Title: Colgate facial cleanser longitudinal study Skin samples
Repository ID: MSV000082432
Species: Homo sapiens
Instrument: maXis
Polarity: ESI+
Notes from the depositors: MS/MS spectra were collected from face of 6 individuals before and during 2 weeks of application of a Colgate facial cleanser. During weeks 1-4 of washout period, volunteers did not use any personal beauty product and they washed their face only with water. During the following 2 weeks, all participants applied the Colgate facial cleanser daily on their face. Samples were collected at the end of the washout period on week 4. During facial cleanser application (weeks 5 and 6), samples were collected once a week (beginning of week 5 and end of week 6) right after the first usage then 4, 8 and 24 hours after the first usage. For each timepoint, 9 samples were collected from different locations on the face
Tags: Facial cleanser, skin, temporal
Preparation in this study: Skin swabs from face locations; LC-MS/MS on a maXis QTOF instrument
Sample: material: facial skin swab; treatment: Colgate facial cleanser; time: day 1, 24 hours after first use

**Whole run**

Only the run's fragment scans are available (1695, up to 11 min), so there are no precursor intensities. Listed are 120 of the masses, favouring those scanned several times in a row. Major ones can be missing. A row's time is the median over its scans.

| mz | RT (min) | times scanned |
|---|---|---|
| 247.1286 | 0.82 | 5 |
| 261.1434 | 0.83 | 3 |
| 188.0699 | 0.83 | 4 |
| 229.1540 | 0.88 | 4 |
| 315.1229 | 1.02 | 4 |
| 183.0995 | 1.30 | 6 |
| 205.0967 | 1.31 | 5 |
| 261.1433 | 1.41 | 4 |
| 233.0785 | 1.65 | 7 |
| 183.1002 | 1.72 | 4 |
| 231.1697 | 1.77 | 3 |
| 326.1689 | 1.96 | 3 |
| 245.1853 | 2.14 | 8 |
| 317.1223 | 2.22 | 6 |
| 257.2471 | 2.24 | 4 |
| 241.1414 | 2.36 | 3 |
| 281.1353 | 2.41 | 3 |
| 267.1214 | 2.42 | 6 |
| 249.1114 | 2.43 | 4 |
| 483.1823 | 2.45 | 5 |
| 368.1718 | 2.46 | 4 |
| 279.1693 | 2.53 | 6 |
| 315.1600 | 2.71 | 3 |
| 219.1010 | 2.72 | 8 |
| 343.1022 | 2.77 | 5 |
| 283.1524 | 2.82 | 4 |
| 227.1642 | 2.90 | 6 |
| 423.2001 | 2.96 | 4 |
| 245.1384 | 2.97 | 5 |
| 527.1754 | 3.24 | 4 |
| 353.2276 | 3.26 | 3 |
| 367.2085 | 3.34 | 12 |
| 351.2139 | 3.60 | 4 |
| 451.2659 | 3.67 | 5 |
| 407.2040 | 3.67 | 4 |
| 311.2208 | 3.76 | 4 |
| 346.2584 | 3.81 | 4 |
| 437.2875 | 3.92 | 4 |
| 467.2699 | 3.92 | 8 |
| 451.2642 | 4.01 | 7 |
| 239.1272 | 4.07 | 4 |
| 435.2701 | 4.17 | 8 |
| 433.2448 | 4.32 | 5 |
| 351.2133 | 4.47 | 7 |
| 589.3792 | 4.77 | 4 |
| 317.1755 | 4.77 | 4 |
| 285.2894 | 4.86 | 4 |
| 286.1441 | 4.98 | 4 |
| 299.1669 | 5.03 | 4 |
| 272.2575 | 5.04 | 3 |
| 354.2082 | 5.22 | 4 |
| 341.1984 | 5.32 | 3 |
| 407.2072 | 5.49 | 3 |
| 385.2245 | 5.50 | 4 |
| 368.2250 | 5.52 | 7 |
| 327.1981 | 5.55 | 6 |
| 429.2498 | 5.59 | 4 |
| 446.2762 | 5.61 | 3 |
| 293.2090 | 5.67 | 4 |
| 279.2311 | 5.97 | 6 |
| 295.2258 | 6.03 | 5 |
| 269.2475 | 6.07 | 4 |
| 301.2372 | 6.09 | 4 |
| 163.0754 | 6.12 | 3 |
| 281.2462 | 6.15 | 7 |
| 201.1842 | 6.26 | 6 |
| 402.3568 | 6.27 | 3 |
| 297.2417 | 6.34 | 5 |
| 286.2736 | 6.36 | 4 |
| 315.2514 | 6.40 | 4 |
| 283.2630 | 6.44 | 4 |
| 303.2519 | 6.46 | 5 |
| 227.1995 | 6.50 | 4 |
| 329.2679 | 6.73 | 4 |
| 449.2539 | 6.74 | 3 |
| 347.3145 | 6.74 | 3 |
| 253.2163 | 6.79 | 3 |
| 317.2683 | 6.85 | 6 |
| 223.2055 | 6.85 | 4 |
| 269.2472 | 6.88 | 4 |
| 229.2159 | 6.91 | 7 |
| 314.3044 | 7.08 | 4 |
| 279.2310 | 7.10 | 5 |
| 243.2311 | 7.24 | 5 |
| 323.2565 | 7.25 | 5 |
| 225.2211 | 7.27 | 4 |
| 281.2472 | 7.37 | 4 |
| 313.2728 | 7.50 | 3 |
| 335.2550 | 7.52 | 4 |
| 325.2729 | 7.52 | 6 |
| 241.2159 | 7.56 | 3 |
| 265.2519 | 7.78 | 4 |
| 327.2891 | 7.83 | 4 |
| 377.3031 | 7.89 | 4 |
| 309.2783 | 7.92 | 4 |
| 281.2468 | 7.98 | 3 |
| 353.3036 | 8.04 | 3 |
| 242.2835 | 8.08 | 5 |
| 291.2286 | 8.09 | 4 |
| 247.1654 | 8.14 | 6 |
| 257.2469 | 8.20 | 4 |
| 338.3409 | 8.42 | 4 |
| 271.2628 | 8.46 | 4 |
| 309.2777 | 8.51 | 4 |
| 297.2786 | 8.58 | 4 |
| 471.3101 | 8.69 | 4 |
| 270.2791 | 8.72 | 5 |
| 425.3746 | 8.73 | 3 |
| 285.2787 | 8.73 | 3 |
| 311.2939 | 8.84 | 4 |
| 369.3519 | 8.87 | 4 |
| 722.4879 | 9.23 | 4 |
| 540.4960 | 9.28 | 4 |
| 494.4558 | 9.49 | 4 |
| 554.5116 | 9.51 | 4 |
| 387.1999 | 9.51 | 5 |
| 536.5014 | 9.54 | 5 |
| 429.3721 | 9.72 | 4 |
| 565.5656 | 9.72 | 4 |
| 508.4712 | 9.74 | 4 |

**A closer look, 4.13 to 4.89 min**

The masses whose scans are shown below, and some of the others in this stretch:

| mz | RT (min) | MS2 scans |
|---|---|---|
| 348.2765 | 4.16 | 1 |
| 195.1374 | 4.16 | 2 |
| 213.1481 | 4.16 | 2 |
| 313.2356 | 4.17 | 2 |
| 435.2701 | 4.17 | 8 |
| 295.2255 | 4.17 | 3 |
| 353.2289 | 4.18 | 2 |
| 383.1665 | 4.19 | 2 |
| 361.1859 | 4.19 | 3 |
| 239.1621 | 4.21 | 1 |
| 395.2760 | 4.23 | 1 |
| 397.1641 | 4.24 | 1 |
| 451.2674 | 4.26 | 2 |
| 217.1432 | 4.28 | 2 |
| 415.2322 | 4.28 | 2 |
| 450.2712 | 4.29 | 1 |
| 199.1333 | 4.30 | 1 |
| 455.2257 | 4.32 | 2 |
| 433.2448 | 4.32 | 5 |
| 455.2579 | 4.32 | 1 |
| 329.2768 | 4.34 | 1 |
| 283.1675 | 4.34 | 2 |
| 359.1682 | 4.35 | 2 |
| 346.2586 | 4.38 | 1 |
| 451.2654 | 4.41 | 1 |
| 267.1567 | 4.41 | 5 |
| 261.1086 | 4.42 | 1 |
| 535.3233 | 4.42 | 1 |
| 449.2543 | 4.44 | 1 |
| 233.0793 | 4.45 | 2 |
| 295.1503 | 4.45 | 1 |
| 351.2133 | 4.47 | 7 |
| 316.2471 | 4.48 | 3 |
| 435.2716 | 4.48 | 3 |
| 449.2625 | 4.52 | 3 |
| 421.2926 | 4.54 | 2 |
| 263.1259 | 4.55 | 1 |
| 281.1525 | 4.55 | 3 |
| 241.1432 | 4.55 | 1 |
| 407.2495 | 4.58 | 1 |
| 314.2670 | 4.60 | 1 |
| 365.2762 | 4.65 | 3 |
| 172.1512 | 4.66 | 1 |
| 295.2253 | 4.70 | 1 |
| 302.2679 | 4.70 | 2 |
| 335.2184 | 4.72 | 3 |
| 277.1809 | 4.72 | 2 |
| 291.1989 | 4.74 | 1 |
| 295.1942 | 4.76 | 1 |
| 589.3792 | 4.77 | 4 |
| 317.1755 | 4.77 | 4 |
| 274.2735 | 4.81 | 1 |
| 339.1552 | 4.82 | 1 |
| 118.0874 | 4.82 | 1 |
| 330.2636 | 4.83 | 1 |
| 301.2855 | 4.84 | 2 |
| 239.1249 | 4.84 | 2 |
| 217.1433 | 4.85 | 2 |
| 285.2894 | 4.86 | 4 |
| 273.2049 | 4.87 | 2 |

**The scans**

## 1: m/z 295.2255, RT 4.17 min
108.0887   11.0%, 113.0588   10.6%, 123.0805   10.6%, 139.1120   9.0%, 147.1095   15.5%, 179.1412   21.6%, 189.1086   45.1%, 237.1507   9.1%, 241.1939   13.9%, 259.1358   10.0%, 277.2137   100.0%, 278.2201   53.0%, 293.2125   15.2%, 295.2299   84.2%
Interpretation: Neutral losses: H2O to 277.2137, 3 H2O to 241.1939.

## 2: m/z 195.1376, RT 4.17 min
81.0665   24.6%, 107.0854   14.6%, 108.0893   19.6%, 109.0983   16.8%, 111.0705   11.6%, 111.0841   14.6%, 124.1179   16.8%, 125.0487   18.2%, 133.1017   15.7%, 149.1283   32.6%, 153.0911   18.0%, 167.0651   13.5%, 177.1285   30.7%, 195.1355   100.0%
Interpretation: Neutral losses: C3H6 to 153.0911. Fragments with one fitting formula: 133.1017 C10H13+, 107.0854 C8H11+.

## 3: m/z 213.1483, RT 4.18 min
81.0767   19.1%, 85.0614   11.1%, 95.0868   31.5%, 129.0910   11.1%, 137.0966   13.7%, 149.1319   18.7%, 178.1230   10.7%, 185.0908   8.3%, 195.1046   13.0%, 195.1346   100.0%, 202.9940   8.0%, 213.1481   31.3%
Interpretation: Tentative composition C12H21O3+.

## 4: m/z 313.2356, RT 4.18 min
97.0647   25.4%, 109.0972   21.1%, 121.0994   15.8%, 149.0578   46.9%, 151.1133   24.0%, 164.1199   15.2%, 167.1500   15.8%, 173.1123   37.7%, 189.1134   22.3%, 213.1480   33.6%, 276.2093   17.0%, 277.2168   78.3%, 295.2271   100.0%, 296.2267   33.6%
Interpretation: Tentative composition C18H33O4+. Much of the strong signal is not assigned to this ion.

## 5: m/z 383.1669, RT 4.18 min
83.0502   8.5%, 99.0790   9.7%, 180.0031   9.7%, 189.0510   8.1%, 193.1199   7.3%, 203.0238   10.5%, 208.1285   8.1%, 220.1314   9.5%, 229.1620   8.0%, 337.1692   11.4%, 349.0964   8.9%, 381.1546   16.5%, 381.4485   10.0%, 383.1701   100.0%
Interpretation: Tentative composition C18H24N4NaO4+. Another ion of the same compound would help confirm this.

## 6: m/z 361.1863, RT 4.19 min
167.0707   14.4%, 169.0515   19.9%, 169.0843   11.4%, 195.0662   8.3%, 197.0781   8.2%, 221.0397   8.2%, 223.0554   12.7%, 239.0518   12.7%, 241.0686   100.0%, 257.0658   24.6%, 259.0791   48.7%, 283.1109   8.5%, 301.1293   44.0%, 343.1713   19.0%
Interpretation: Tentative composition C18H25N4O4+. This scan alone may not settle the call. Much of the strong signal is not assigned to this ion.

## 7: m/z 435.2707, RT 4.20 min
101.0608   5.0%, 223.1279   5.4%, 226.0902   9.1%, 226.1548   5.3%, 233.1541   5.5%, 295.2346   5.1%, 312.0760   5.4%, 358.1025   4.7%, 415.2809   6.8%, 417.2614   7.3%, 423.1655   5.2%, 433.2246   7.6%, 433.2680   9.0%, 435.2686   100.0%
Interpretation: Neutral losses: H2O to 417.2614. Fragments with one fitting formula: 101.0608 C5H9O2+.

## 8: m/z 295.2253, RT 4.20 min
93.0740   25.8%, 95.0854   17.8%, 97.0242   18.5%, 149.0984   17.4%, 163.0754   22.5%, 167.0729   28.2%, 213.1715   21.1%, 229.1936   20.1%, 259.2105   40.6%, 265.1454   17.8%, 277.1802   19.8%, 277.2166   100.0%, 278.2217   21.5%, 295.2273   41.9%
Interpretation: C18H31O3+; most likely C18H30O3 as [M+H]+. No structure assigned. Much of the strong signal is not assigned to this ion.

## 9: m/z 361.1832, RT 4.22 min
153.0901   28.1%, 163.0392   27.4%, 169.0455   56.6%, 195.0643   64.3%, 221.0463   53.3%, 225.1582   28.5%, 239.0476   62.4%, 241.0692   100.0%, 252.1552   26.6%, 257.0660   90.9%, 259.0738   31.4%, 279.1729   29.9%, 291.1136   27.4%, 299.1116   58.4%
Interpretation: Tentative composition C18H25N4O4+. This scan alone may not settle the call. Much of the strong signal is not assigned to this ion.

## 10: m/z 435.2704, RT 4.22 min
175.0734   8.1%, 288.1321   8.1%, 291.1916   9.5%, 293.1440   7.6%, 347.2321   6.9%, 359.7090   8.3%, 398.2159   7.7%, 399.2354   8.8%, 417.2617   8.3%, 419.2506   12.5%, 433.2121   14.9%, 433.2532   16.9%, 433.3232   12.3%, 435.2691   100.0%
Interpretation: Neutral losses: H2O to 417.2617.

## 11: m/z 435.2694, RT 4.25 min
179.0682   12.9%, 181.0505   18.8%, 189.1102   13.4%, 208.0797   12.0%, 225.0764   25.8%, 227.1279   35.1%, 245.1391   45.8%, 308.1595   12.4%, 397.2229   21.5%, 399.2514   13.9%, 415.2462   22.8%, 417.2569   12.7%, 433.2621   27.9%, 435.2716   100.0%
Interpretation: Tentative composition C25H39O6+. This scan alone may not settle the call.

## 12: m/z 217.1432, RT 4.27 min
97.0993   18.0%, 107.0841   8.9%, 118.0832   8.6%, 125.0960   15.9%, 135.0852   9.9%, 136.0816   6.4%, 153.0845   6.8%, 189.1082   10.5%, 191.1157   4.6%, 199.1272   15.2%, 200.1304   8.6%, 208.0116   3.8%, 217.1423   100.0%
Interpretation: Tentative composition C11H21O4+.

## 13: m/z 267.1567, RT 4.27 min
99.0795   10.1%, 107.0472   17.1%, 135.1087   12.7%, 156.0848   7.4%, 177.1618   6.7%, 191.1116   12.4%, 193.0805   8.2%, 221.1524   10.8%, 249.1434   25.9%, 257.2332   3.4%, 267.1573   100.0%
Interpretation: Tentative composition C15H23O4+. This scan alone may not settle the call.

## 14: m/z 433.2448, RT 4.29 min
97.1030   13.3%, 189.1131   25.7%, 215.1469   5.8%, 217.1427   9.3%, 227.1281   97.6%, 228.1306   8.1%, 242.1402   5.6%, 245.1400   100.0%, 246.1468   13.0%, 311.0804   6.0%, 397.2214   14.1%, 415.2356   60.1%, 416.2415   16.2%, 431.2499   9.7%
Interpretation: Tentative composition C21H37O9+.
Peak formulas, by exact mass:
- 397.2214 C21H33O7+ (loss of 2 H2O)
- 245.1400 C12H21O5+ (loss of C9H16O4)
- 227.1281 C12H19O4+
- 217.1427 C11H21O4+
- 189.1131 C9H17O4+

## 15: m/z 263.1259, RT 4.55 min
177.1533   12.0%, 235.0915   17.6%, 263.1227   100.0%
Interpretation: Tentative composition C13H20NaO4+. This scan alone may not settle the call.

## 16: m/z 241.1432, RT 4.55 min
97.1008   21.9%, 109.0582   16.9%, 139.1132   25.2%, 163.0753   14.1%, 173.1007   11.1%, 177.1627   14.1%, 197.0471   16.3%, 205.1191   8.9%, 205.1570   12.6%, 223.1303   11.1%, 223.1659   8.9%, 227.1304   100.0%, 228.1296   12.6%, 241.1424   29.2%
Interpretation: Tentative composition C13H21O4+. This scan alone may not settle the call.

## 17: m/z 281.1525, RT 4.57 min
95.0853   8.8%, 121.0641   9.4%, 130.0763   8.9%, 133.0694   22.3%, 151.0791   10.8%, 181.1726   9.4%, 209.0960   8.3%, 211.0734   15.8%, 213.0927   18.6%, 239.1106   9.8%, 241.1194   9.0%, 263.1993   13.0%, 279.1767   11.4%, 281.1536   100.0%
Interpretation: Tentative composition C19H21O2+.

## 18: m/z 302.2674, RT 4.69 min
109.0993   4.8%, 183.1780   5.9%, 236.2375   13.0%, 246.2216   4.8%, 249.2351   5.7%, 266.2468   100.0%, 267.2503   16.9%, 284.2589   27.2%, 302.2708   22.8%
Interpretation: Tentative composition C17H36NO3+. This scan alone may not settle the call.
Peak formulas, by exact mass:
- 302.2708 C17H36NO3+ precursor
- 284.2589 C17H34NO2+ (loss of H2O)
- 266.2468 C17H32NO+ (loss of 2 H2O)
- 236.2375 C16H30N+

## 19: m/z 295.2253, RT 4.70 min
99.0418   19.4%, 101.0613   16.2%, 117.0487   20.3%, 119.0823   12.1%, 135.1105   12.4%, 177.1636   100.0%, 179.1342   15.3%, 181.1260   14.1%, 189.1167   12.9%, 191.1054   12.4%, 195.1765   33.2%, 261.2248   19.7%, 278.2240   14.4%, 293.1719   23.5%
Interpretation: Tentative composition C18H31O3+. Much of the strong signal is not assigned to this ion.

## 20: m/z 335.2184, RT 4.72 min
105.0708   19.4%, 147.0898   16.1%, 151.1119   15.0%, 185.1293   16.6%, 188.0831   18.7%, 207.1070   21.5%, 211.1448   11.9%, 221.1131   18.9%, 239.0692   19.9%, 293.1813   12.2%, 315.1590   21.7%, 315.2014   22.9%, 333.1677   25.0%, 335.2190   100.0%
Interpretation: Tentative composition C20H31O4+. This scan alone may not settle the call.

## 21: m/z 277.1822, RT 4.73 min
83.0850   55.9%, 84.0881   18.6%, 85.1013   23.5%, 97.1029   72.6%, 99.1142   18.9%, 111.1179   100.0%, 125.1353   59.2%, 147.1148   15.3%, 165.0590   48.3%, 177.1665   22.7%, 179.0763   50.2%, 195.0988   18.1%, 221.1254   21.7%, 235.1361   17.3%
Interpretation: Tentative composition C14H29O3S+. This scan alone may not settle the call.

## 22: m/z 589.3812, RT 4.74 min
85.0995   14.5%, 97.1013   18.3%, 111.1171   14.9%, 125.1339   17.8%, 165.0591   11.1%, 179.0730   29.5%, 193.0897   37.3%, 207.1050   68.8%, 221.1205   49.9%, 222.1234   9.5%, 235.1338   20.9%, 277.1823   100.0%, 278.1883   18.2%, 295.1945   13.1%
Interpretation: Ion formula C28H61O8S2+; adduct and structure open.
Peak formulas, by exact mass:
- 295.1945 C14H31O4S+
- 277.1823 C14H29O3S+
- 235.1338 C14H19O3+
- 221.1205 C10H21O3S+
- 207.1050 C9H19O3S+
- 193.0897 C8H17O3S+
- 179.0730 C7H15O3S+
- 165.0591 C6H13O3S+
- 111.1171 C8H15+
- 97.1013 C7H13+

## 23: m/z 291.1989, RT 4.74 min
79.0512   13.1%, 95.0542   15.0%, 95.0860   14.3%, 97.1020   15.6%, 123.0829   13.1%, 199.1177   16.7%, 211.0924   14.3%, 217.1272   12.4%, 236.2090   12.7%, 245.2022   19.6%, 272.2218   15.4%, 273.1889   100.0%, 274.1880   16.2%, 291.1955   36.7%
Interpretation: Tentative composition C15H31O3S+. This scan alone may not settle the call.

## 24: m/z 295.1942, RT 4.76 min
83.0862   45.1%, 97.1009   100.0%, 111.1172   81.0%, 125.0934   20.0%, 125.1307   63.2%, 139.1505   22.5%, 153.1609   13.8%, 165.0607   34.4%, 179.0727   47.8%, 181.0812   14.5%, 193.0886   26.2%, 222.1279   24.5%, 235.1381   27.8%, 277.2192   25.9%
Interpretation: Tentative composition C14H31O4S+.
Chance of each structure for C14H30O4S [M+H]+:
- sodium-tetradecyl-sulfate, CCCCC(CC)CCC(CC(C)C)OS(=O)(=O)O, p=0.10
- 9-hydroxytetradecane-4-sulfonic acid, CCCCCC(O)CCCCC(CCC)S(=O)(=O)O, p=0.08
- 7-hydroxytetradecane-4-sulfonic acid, CCCCCCCC(O)CCC(CCC)S(=O)(=O)O, p=0.06
- 5-hydroxytetradecane-7-sulfonic acid, CCCCCCCC(CC(O)CCCC)S(=O)(=O)O, p=0.05
- 4-hydroxytetradecane-7-sulfonic acid, CCCCCCCC(CCC(O)CCC)S(=O)(=O)O, p=0.05
- none of these, p=0.66
Peak formulas, by exact mass:
- 193.0886 C8H17O3S+ (loss of C6H14O)
- 179.0727 C7H15O3S+ (loss of C7H16O)
- 111.1172 C8H15+
- 97.1009 C7H13+
- 83.0862 C6H11+

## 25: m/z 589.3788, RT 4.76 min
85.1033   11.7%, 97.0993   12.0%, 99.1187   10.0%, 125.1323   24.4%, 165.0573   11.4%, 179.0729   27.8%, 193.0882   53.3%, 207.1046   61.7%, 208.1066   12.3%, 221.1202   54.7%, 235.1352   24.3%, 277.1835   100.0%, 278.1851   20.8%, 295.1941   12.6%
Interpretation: Ion formula C28H61O8S2+; adduct and structure open.
Peak formulas, by exact mass:
- 295.1941 C14H31O4S+
- 277.1835 C14H29O3S+
- 235.1352 C11H23O3S+
- 221.1202 C10H21O3S+
- 207.1046 C9H19O3S+
- 193.0882 C8H17O3S+
- 179.0729 C7H15O3S+
- 165.0573 C6H13O3S+
- 125.1323 C9H17+

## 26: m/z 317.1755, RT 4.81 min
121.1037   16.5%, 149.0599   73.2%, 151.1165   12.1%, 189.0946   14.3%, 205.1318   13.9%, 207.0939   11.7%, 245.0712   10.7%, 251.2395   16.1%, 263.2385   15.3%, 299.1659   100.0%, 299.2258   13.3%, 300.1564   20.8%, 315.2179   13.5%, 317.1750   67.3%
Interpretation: Ion formula C19H25O4+; adduct and structure open. This scan alone may not settle the call.

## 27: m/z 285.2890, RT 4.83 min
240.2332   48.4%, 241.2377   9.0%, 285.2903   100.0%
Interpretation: [M+H]+ of C17H36N2O; probably N-[3-(Dimethylamino)propyl]dodecanamide, CCCCCCCCCCCC(=O)NCCCN(C)C or a near isomer. Class: Fatty Acyls.
Peak formulas, by exact mass:
- 285.2903 C17H37N2O+ precursor
- 240.2332 C15H30NO+ (loss of C2H7N)

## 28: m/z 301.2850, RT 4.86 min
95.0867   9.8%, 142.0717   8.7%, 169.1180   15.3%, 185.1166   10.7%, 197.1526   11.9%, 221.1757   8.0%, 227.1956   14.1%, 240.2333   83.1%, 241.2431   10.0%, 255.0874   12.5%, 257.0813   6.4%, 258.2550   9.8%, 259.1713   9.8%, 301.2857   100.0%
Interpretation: Tentative composition C17H37N2O2+.

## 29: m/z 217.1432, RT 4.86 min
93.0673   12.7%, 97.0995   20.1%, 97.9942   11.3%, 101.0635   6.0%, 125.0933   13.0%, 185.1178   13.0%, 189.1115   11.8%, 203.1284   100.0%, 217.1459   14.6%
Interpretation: C11H21O4+; most likely C11H20O4 as [M+H]+. No structure assigned. This scan alone may not settle the call.
Chance of each structure for C11H20O4 [M+H]+:
- Dimethyl azelate, COC(=O)CCCCCCCC(=O)OC, p=0.37
- Undecanedioic acid, O=C(O)CCCCCCCCCC(=O)O, p=0.05
- 10-Methoxy-10-oxodecanoic acid, COC(=O)CCCCCCCCC(=O)O, p=0.04
- none of these, p=0.54
Peak formulas, by exact mass:
- 203.1284 C10H19O4+ (loss of CH2)
- 189.1115 C9H17O4+ (loss of C2H4)
- 185.1178 C10H17O3+ (loss of CH4O)

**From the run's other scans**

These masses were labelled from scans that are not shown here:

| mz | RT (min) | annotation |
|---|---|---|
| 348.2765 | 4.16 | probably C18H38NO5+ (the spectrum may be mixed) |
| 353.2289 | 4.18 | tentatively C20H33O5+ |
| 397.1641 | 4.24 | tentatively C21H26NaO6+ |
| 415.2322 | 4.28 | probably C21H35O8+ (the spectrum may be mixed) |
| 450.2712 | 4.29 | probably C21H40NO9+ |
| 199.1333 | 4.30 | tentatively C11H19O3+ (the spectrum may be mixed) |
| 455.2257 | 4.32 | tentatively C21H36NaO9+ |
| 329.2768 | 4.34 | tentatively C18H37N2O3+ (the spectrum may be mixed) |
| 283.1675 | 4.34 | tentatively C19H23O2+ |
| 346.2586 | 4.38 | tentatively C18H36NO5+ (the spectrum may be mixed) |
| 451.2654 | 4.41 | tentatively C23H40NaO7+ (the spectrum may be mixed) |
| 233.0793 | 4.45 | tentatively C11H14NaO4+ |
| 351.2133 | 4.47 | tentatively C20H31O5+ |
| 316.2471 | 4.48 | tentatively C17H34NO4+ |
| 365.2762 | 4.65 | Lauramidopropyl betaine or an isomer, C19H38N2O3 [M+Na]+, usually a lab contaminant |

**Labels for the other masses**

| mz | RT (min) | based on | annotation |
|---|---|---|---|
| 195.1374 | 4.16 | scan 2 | unlabelled |
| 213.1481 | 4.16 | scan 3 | tentatively C12H21O3+ |
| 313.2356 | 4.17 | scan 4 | tentatively C18H33O4+ (the spectrum may be mixed) |
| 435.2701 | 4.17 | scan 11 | tentatively C25H39O6+ |
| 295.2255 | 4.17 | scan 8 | probably C18H30O3 [M+H]+ (the spectrum may be mixed) |
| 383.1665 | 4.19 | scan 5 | tentatively C18H24N4NaO4+ |
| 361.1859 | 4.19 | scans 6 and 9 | tentatively C18H25N4O4+ (the spectrum may be mixed) |
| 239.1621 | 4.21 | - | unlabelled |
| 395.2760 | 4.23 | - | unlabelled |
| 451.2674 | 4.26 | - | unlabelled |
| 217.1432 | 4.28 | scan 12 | tentatively C11H21O4+ |
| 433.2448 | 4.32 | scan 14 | tentatively C21H37O9+ |
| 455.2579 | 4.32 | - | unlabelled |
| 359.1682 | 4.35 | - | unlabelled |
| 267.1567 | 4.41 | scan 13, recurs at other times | tentatively C15H23O4+ (perhaps background, or a peak's tail) |
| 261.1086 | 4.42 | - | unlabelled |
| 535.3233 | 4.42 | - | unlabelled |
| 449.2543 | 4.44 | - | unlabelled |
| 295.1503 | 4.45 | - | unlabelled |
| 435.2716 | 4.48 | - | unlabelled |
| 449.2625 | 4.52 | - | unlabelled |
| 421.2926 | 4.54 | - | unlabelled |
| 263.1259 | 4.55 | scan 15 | tentatively C13H20NaO4+ |
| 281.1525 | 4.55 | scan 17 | tentatively C19H21O2+ |
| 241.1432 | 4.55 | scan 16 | tentatively C13H21O4+ |
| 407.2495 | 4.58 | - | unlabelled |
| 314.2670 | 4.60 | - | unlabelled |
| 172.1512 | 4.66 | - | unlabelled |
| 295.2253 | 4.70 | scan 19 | tentatively C18H31O3+ (the spectrum may be mixed) |
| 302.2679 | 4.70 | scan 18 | tentatively C17H36NO3+ |
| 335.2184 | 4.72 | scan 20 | tentatively C20H31O4+ |
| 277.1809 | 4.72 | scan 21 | tentatively C14H29O3S+ |
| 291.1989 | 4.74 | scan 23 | tentatively C15H31O3S+ |
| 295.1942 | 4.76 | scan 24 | tentatively C14H31O4S+ |
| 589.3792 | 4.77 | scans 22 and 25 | C28H61O8S2+ |
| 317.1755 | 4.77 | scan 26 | probably C19H25O4+ |
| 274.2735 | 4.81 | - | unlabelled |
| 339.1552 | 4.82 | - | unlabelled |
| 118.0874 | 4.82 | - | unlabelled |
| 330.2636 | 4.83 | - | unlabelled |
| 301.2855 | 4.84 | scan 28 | tentatively C17H37N2O2+ |
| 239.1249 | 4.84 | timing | probably [M+Na]+ of the molecule that gives 217.1433 (C11H20O4) |
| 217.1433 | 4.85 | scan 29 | probably C11H20O4 [M+H]+ |
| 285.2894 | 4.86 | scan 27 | likely N-[3-(Dimethylamino)propyl]dodecanamide or an isomer, C17H36N2O [M+H]+, usually a lab contaminant |
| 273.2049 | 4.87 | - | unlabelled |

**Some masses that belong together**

- At 4.85 min, 2 masses probably come from one molecule, C11H20O4: 217.1433 [M+H]+ and 239.1249 [M+Na]+.